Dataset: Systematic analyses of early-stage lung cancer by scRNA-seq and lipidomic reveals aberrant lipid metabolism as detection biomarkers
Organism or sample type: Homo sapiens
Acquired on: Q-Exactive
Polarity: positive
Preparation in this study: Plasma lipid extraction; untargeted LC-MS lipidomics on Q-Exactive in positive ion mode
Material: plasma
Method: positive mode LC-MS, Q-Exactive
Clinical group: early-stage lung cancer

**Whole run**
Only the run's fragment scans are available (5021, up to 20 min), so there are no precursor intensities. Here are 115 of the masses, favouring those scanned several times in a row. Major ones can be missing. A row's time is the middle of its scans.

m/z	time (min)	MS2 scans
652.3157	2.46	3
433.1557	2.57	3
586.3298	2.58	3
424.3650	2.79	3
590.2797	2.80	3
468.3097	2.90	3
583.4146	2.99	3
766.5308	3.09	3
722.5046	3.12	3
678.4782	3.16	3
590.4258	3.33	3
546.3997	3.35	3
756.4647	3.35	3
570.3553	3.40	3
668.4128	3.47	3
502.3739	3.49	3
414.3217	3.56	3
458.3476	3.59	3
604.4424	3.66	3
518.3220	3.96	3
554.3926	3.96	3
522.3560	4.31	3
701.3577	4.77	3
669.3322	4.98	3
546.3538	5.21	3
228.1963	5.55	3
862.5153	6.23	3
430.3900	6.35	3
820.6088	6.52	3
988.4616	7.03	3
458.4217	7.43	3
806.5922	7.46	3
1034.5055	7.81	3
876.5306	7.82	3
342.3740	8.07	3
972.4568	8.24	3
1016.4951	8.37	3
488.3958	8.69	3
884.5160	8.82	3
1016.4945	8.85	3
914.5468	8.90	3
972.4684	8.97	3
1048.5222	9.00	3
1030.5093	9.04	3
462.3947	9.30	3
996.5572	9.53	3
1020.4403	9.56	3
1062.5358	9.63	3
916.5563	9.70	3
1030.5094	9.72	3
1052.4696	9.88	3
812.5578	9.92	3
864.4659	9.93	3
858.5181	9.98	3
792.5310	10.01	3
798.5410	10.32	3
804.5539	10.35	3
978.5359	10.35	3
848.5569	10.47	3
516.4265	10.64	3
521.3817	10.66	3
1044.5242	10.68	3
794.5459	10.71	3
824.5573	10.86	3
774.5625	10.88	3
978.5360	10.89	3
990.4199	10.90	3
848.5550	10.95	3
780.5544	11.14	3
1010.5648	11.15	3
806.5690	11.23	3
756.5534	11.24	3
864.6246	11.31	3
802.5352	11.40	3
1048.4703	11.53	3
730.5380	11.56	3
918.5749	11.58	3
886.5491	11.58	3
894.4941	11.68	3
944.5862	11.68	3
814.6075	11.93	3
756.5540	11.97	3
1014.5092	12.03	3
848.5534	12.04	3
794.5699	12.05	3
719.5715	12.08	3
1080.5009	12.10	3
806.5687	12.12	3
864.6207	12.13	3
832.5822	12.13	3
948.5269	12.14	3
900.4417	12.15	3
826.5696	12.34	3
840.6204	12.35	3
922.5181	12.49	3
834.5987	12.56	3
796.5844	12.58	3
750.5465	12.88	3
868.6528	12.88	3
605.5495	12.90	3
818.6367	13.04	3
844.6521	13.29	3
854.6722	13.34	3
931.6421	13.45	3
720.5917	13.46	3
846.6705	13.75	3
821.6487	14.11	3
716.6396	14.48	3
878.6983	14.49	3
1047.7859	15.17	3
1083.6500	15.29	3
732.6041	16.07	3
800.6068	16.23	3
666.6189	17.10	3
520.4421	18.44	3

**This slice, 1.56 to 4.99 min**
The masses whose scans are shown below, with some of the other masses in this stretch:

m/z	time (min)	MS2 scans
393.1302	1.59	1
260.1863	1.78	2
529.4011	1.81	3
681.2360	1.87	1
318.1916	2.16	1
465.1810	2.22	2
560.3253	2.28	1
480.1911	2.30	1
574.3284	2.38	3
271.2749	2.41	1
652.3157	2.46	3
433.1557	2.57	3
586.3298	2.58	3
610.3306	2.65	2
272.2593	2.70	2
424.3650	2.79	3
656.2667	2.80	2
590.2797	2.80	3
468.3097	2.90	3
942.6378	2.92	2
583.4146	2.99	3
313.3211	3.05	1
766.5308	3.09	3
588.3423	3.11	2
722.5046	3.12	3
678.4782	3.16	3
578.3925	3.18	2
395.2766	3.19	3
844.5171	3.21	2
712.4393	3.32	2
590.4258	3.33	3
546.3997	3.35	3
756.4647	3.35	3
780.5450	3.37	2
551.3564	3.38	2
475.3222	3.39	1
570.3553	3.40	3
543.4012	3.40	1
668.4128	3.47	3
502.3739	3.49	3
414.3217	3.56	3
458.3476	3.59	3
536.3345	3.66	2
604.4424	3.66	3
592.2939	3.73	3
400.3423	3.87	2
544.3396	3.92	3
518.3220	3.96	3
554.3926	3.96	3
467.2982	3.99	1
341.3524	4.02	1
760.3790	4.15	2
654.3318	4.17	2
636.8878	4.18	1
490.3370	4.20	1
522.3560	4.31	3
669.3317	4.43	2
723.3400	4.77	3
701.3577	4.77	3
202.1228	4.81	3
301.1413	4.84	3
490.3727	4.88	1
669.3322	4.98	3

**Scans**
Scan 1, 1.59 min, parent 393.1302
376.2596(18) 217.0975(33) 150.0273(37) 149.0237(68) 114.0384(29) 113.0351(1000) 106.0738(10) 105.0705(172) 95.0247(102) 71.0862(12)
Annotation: Ion C18H21N2O8+, likely [M+H]+ of C18H20N2O8; structure open.
Peak formulas, by exact mass: 149.0237: C8H5O3+; 113.0351: C4H5N2O2+; 105.0705: C8H9+; 95.0247: C4H3N2O+
Structure candidates for C18H20N2O8 [M+H]+, most likely first: CC(c1ccccc1)n1cncc1C(=O)OC1OC(C(=O)O)C(O)C(O)C1O (in silico), p=14%; other, p=86%

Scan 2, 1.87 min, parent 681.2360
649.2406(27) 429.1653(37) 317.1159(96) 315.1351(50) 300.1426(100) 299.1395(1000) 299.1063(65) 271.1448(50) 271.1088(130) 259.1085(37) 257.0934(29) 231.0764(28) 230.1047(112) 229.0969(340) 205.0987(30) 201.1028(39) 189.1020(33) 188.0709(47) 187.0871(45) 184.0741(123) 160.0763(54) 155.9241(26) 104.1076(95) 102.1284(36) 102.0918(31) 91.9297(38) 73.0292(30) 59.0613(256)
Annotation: Fragments with one fitting formula: 104.1076 C5H14NO+, 59.0613 C2H7N2+. Formula: undetermined. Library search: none.

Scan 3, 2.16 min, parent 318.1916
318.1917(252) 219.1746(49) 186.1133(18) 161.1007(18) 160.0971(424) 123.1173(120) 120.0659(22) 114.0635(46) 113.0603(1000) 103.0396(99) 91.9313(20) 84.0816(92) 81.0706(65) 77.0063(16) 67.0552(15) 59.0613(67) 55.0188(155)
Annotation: The ion is C15H28NO6+.
Peak formulas, by exact mass: 318.1917: precursor; 160.0971: C7H14NO3+; 123.1173: C9H15+; 113.0603: C6H9O2+; 103.0396: C4H7O3+; 81.0706: C6H9+; 55.0188: C3H3O+

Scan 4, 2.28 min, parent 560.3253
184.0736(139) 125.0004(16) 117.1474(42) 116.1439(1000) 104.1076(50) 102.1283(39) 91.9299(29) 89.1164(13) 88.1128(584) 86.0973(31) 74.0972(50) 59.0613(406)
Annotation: Ion formula probably C28H50NO8S+. The call may need more than this one scan.

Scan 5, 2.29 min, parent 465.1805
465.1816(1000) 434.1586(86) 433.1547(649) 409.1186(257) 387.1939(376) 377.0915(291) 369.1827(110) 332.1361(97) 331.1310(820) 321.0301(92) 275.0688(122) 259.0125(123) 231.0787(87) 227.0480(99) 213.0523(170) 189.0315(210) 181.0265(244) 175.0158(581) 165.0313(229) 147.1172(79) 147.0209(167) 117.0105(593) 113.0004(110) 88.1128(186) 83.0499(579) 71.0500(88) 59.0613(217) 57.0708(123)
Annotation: Mass differences fit CH4O to 433.1547, C4H8 to 409.1186. Fragments with one fitting formula: 147.1172 C11H15+, 88.1128 C5H14N+, 59.0613 C2H7N2+, 57.0708 C4H9+. Formula: undetermined. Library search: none.

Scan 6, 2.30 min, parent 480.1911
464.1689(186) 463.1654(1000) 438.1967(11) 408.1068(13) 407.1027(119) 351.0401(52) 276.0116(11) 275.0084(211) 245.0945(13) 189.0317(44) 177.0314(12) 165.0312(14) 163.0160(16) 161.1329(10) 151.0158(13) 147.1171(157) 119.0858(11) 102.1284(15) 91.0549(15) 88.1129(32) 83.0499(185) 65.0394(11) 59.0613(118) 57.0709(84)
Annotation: Ion formula probably C20H36NO8P2+.
Peak formulas, by exact mass: 463.1654: C20H33O8P2+ (NH3 lost); 407.1027: C16H25O8P2+ (C4H11N lost); 351.0401: C12H17O8P2+; 275.0084: C6H13O8P2+; 189.0317: C7H10O4P+; 147.1171: C11H15+; 83.0499: C5H7O+; 57.0709: C4H9+
Structure candidates for C20H32O8P2 [M+NH4]+, most likely first: COP1(=O)OCC2(CO1)COP(=O)(Oc1ccc(C(C)(C)C)cc1C(C)(C)C)OC2 (in silico), p=11%; other, p=89%

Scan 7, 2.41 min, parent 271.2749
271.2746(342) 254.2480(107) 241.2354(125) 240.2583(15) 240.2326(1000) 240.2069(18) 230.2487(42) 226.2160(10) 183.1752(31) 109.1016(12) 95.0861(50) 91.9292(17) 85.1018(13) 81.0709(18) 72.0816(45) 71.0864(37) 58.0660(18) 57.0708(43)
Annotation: [M+H]+ of C16H34N2O; a weak lead is N-[3-(methylamino)propyl]dodecanamide, CCCCCCCCCCCC(=O)NCCCNC or something close to it.
Peak formulas, by exact mass: 271.2746: precursor; 254.2480: C16H32NO+ (NH3 lost); 240.2326: C15H30NO+ (CH5N lost); 230.2487: C14H32NO+ (C2H3N lost); 95.0861: C7H11+; 72.0816: C4H10N+; 57.0708: C4H9+

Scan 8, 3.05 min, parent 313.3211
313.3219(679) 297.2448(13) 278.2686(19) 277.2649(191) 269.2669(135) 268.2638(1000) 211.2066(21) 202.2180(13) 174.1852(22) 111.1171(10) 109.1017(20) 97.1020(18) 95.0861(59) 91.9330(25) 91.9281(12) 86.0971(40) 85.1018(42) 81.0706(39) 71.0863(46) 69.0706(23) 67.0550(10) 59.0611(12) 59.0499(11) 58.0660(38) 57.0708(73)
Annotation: [M+H]+ of C19H40N2O; probably N-[3-(dimethylamino)propyl]tetradecanamide, CCCCCCCCCCCCCC(=O)NCCCN(C)C or a near isomer.
Peak formulas, by exact mass: 313.3219: precursor; 268.2638: C17H34NO+ (C2H7N lost); 95.0861: C7H11+; 85.1018: C6H13+; 71.0863: C5H11+; 57.0708: C4H9+

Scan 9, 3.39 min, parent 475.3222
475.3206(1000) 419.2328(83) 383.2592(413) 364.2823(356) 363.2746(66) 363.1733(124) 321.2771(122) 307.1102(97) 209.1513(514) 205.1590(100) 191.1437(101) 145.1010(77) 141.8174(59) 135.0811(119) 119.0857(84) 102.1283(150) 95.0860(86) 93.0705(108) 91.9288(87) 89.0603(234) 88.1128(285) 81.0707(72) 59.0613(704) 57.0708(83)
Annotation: Fragments with one fitting formula: 102.1283 C6H16N+, 95.0860 C7H11+, 93.0705 C7H9+, 89.0603 C4H9O2+, 88.1128 C5H14N+, 81.0707 C6H9+, 59.0613 C2H7N2+, 57.0708 C4H9+. Possible markers: 89.0603 (polyethylene glycol unit). Ranked ion formulas (unconfirmed): C22H39N10O2+ 0.10. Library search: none.

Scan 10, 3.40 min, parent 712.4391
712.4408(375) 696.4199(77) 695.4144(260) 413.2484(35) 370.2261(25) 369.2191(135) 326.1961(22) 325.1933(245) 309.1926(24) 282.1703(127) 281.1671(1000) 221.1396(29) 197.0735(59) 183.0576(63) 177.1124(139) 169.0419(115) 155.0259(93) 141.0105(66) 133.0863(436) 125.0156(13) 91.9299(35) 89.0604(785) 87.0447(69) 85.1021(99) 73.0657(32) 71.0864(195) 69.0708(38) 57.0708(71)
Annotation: Mass differences fit NH3 to 695.4144. Fragments with one fitting formula: 89.0604 C4H9O2+, 87.0447 C4H7O2+, 85.1021 C6H13+, 71.0864 C5H11+, 57.0708 C4H9+. Possible markers: 89.0604 (polyethylene glycol unit). Ranked ion formulas (unconfirmed): C36H62N3O11+ 0.48; C34H67NO12P+ 0.13. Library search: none.

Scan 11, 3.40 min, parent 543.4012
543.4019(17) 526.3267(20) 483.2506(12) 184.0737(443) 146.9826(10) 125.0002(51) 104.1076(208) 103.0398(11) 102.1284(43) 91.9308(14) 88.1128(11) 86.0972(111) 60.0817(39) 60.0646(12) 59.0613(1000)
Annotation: Fragments with one fitting formula: 104.1076 C5H14NO+, 86.0972 C5H12N+, 59.0613 C2H7N2+. Possible markers: 104.1076 (choline). Formula: undetermined. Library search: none.

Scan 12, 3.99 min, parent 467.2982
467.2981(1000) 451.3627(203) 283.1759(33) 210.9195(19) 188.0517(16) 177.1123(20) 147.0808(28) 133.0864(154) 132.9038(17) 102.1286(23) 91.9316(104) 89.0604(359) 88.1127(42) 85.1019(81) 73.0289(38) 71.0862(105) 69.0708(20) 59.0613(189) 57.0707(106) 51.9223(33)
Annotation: Fragments with one fitting formula: 102.1286 C6H16N+, 89.0604 C4H9O2+, 88.1127 C5H14N+, 85.1019 C6H13+, 73.0289 C3H5O2+, 71.0862 C5H11+, 69.0708 C5H9+, 59.0613 C2H7N2+, 57.0707 C4H9+. Possible markers: 89.0604 (polyethylene glycol unit). Formula: undetermined. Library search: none.

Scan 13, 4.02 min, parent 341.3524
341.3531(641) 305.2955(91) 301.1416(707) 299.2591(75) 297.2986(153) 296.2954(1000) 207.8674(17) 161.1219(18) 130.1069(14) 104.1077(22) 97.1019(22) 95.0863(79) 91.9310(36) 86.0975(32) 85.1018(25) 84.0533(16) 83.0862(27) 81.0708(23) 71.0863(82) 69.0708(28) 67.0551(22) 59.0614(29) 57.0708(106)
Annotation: Ion formula probably C21H45N2O+.
Peak formulas, by exact mass: 341.3531: precursor; 296.2954: C19H38NO+ (C2H7N lost); 95.0863: C7H11+; 71.0863: C5H11+; 57.0708: C4H9+
Structure candidates for C21H44N2O [M+H]+, most likely first: N-[3-(dimethylamino)propyl]hexadecanamide, CCCCCCCCCCCCCCCC(=O)NCCCN(C)C, p=33%; other, p=67%

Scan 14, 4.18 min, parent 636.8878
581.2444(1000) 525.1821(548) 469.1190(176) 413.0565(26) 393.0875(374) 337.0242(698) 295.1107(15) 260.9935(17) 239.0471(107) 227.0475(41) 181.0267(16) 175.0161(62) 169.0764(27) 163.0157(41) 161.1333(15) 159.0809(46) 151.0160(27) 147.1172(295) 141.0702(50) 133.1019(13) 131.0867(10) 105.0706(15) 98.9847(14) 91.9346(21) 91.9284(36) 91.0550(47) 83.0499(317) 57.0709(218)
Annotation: Fragments with one fitting formula: 147.1172 C11H15+, 141.0702 C11H9+, 57.0709 C4H9+. Formula: undetermined. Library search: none.

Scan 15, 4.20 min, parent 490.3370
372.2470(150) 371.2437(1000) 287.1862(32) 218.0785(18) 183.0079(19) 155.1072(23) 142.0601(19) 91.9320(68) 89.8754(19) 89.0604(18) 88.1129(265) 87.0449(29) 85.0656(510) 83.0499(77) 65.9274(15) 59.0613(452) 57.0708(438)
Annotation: The ion is C25H48NO8+.
Peak formulas, by exact mass: 371.2437: C20H35O6+; 85.0656: C5H9O+; 83.0499: C5H7O+; 57.0708: C4H9+

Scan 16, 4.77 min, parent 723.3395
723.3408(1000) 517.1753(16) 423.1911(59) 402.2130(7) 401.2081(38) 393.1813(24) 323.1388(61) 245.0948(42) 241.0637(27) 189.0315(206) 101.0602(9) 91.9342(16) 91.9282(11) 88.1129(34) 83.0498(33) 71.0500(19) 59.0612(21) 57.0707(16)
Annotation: Ion formula probably C35H58NaO10P2+. A better scan would help confirm this.
Peak formulas, by exact mass: 723.3408: precursor; 101.0602: C5H9O2+; 83.0498: C5H7O+; 71.0500: C4H7O+; 57.0707: C4H9+
Structure candidates for C35H58O10P2 [M+Na]+, most likely first: COP(=O)(OC)OCC(CO)(CO)COP(=O)(Oc1ccc(C(C)(C)C)cc1C(C)(C)C)Oc1ccc(C(C)(C)C)cc1C(C)(C)C (in silico), p=12%; other, p=88%

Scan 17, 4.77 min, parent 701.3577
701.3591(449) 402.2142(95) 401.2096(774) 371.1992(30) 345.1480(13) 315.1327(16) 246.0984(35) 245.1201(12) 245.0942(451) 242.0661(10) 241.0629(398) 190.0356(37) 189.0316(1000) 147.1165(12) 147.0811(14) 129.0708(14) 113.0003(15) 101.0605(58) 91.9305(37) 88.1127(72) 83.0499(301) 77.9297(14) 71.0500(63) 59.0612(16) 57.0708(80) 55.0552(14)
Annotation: Ion formula probably C35H59O10P2+.
Peak formulas, by exact mass: 701.3591: precursor; 401.2096: C20H34O6P+; 245.0942: C11H18O4P+; 241.0629: C11H14O4P+; 189.0316: C7H10O4P+; 101.0605: C5H9O2+; 83.0499: C5H7O+; 71.0500: C4H7O+; 57.0708: C4H9+

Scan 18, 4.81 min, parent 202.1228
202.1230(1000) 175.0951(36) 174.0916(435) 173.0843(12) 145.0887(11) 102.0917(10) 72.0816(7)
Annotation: Tentatively 6-ethoxy-2,4-dimethylquinoline, CCOc1ccc2nc(C)cc(C)c2c1 (C13H15NO, [M+H]+).
Peak formulas, by exact mass: 202.1230: precursor; 174.0916: C11H12NO+ (C2H4 lost)
Structure candidates for C13H15NO [M+H]+, most likely first: 6-ethoxy-2,4-dimethylquinoline, CCOc1ccc2nc(C)cc(C)c2c1, p=66%; other, p=34%

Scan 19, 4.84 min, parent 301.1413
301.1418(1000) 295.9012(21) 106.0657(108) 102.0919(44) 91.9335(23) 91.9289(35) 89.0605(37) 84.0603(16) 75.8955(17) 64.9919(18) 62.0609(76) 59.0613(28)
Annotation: Fragments with one fitting formula: 106.0657 C7H8N+, 89.0605 C4H9O2+, 62.0609 C2H8NO+, 59.0613 C2H7N2+. Possible markers: 89.0605 (polyethylene glycol unit). Ranked ion formulas (unconfirmed): C14H17N6O2+ 0.15. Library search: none.

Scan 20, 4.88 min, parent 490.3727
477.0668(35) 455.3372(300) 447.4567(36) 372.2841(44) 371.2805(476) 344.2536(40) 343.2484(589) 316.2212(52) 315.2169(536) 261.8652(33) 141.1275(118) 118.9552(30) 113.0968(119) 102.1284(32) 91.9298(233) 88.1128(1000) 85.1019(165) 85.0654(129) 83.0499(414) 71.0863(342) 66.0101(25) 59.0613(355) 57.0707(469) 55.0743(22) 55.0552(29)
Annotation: Ion formula probably C26H52NO7+.
Peak formulas, by exact mass: 455.3372: C26H47O6+ (H2O + NH3 lost); 371.2805: C21H39O5+; 343.2484: C19H35O5+; 315.2169: C17H31O5+; 141.1275: C9H17O+; 113.0968: C7H13O+; 88.1128: C5H14N+; 85.1019: C6H13+; 85.0654: C5H9O+; 83.0499: C5H7O+; 71.0863: C5H11+; 57.0707: C4H9+

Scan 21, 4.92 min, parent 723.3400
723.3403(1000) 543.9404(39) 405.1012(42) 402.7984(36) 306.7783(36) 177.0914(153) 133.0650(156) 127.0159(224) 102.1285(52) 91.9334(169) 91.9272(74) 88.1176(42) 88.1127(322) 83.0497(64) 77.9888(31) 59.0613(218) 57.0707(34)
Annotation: Ion formula probably C35H58NaO10P2+. A better scan would help confirm this.

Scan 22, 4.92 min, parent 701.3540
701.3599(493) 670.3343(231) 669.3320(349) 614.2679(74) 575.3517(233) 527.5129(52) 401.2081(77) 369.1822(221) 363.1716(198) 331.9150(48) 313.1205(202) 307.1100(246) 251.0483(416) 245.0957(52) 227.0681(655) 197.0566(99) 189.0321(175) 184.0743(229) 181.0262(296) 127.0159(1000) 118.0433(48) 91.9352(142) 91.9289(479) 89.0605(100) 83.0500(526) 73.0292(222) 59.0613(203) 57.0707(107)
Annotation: Ion C35H59O10P2+, likely [M+H]+ of C35H58O10P2; structure open.
Peak formulas, by exact mass: 701.3599: precursor; 669.3320: C34H55O9P2+ (CH4O lost); 401.2081: C20H34O6P+; 369.1822: C19H30O5P+; 313.1205: C15H22O5P+; 251.0483: C12H12O4P+; 227.0681: C7H16O6P+; 189.0321: C7H10O4P+; 181.0262: C5H10O5P+; 127.0159: C2H8O4P+; 83.0500: C5H7O+; 73.0292: C3H5O2+; 57.0707: C4H9+
Structure candidates for C35H58O10P2 [M+H]+, most likely first: COP(=O)(OC)OCC(CO)(CO)COP(=O)(Oc1ccc(C(C)(C)C)cc1C(C)(C)C)Oc1ccc(C(C)(C)C)cc1C(C)(C)C (in silico), p=20%; other, p=80%

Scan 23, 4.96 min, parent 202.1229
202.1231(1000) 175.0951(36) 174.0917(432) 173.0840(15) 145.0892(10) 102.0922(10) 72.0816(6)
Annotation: Tentatively 6-ethoxy-2,4-dimethylquinoline, CCOc1ccc2nc(C)cc(C)c2c1 (C13H15NO, [M+H]+).
Peak formulas, by exact mass: 202.1231: precursor; 174.0917: C11H12NO+ (C2H4 lost)
Structure candidates for C13H15NO [M+H]+, most likely first: 6-ethoxy-2,4-dimethylquinoline, CCOc1ccc2nc(C)cc(C)c2c1, p=66%; other, p=34%

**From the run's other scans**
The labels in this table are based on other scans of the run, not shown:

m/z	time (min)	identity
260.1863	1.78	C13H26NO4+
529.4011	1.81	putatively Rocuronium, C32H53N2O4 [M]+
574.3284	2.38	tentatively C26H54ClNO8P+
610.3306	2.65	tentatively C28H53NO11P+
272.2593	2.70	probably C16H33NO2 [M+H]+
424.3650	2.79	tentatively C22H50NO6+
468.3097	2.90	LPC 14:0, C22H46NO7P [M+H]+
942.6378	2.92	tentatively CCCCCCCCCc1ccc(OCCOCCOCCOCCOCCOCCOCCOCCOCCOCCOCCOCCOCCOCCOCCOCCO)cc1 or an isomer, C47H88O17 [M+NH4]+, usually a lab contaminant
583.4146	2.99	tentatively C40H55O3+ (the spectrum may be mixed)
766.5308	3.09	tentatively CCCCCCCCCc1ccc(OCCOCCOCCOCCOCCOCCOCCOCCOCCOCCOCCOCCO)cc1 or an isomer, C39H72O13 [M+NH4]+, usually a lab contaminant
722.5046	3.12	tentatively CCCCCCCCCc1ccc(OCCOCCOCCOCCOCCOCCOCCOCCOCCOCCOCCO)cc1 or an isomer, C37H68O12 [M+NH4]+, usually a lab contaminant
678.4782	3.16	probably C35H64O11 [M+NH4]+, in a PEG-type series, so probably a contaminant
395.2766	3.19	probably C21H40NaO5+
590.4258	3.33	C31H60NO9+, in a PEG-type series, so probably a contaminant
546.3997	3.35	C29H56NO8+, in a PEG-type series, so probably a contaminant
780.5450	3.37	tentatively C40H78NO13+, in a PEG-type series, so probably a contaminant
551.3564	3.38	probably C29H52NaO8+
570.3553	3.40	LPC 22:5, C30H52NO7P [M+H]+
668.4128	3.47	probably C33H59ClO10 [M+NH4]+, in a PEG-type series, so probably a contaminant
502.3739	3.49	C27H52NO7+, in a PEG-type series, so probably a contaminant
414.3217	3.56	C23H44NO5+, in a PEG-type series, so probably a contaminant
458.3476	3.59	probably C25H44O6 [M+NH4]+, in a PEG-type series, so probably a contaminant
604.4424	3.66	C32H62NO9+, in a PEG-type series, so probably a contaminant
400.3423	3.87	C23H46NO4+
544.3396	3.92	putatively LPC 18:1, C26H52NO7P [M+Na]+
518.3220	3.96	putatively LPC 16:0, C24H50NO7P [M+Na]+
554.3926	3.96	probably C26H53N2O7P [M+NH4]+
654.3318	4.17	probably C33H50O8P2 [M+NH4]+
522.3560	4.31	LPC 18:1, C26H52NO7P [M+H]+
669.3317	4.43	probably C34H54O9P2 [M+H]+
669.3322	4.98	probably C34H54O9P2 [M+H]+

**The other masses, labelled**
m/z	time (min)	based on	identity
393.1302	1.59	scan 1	probably C18H20N2O8 [M+H]+
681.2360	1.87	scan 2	unknown
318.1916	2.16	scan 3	C15H28NO6+
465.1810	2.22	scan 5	unknown
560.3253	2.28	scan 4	tentatively C28H50NO8S+
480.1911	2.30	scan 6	tentatively C20H36NO8P2+
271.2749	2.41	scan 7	tentatively N-[3-(methylamino)propyl]dodecanamide or an isomer, C16H34N2O [M+H]+, usually a lab contaminant
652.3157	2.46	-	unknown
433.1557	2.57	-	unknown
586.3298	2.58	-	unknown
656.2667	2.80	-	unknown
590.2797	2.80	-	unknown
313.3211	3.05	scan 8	likely N-[3-(dimethylamino)propyl]tetradecanamide or an isomer, C19H40N2O [M+H]+, usually a lab contaminant
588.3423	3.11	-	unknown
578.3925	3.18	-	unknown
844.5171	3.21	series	likely a PEG-type polymer or detergent, one of a series with steps of C2H4O
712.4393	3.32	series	likely a PEG-type polymer or detergent, one of a series with steps of C2H4O
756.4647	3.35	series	likely a PEG-type polymer or detergent, one of a series with steps of C2H4O
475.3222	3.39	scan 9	unknown
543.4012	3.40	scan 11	unknown
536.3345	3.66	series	likely a PEG-type polymer or detergent, one of a series with steps of C2H4O
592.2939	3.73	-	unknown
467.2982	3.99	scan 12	unknown
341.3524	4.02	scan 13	tentatively C21H45N2O+
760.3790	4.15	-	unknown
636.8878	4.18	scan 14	unknown
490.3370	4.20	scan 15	C25H48NO8+
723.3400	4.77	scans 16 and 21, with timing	probably [M+Na]+ of the molecule that gives 701.3577 (C35H58O10P2)
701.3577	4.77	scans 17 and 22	probably C35H58O10P2 [M+H]+
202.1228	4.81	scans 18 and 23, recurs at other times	tentatively 6-ethoxy-2,4-dimethylquinoline, C13H15NO [M+H]+ (perhaps background, or a peak's tail)
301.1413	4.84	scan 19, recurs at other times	unknown (perhaps background, or a peak's tail)
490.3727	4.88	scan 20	tentatively C26H52NO7+

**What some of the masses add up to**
- At 4.77 min, 2 masses probably come from one molecule, C35H58O10P2: 701.3577 [M+H]+ and 723.3400 [M+Na]+.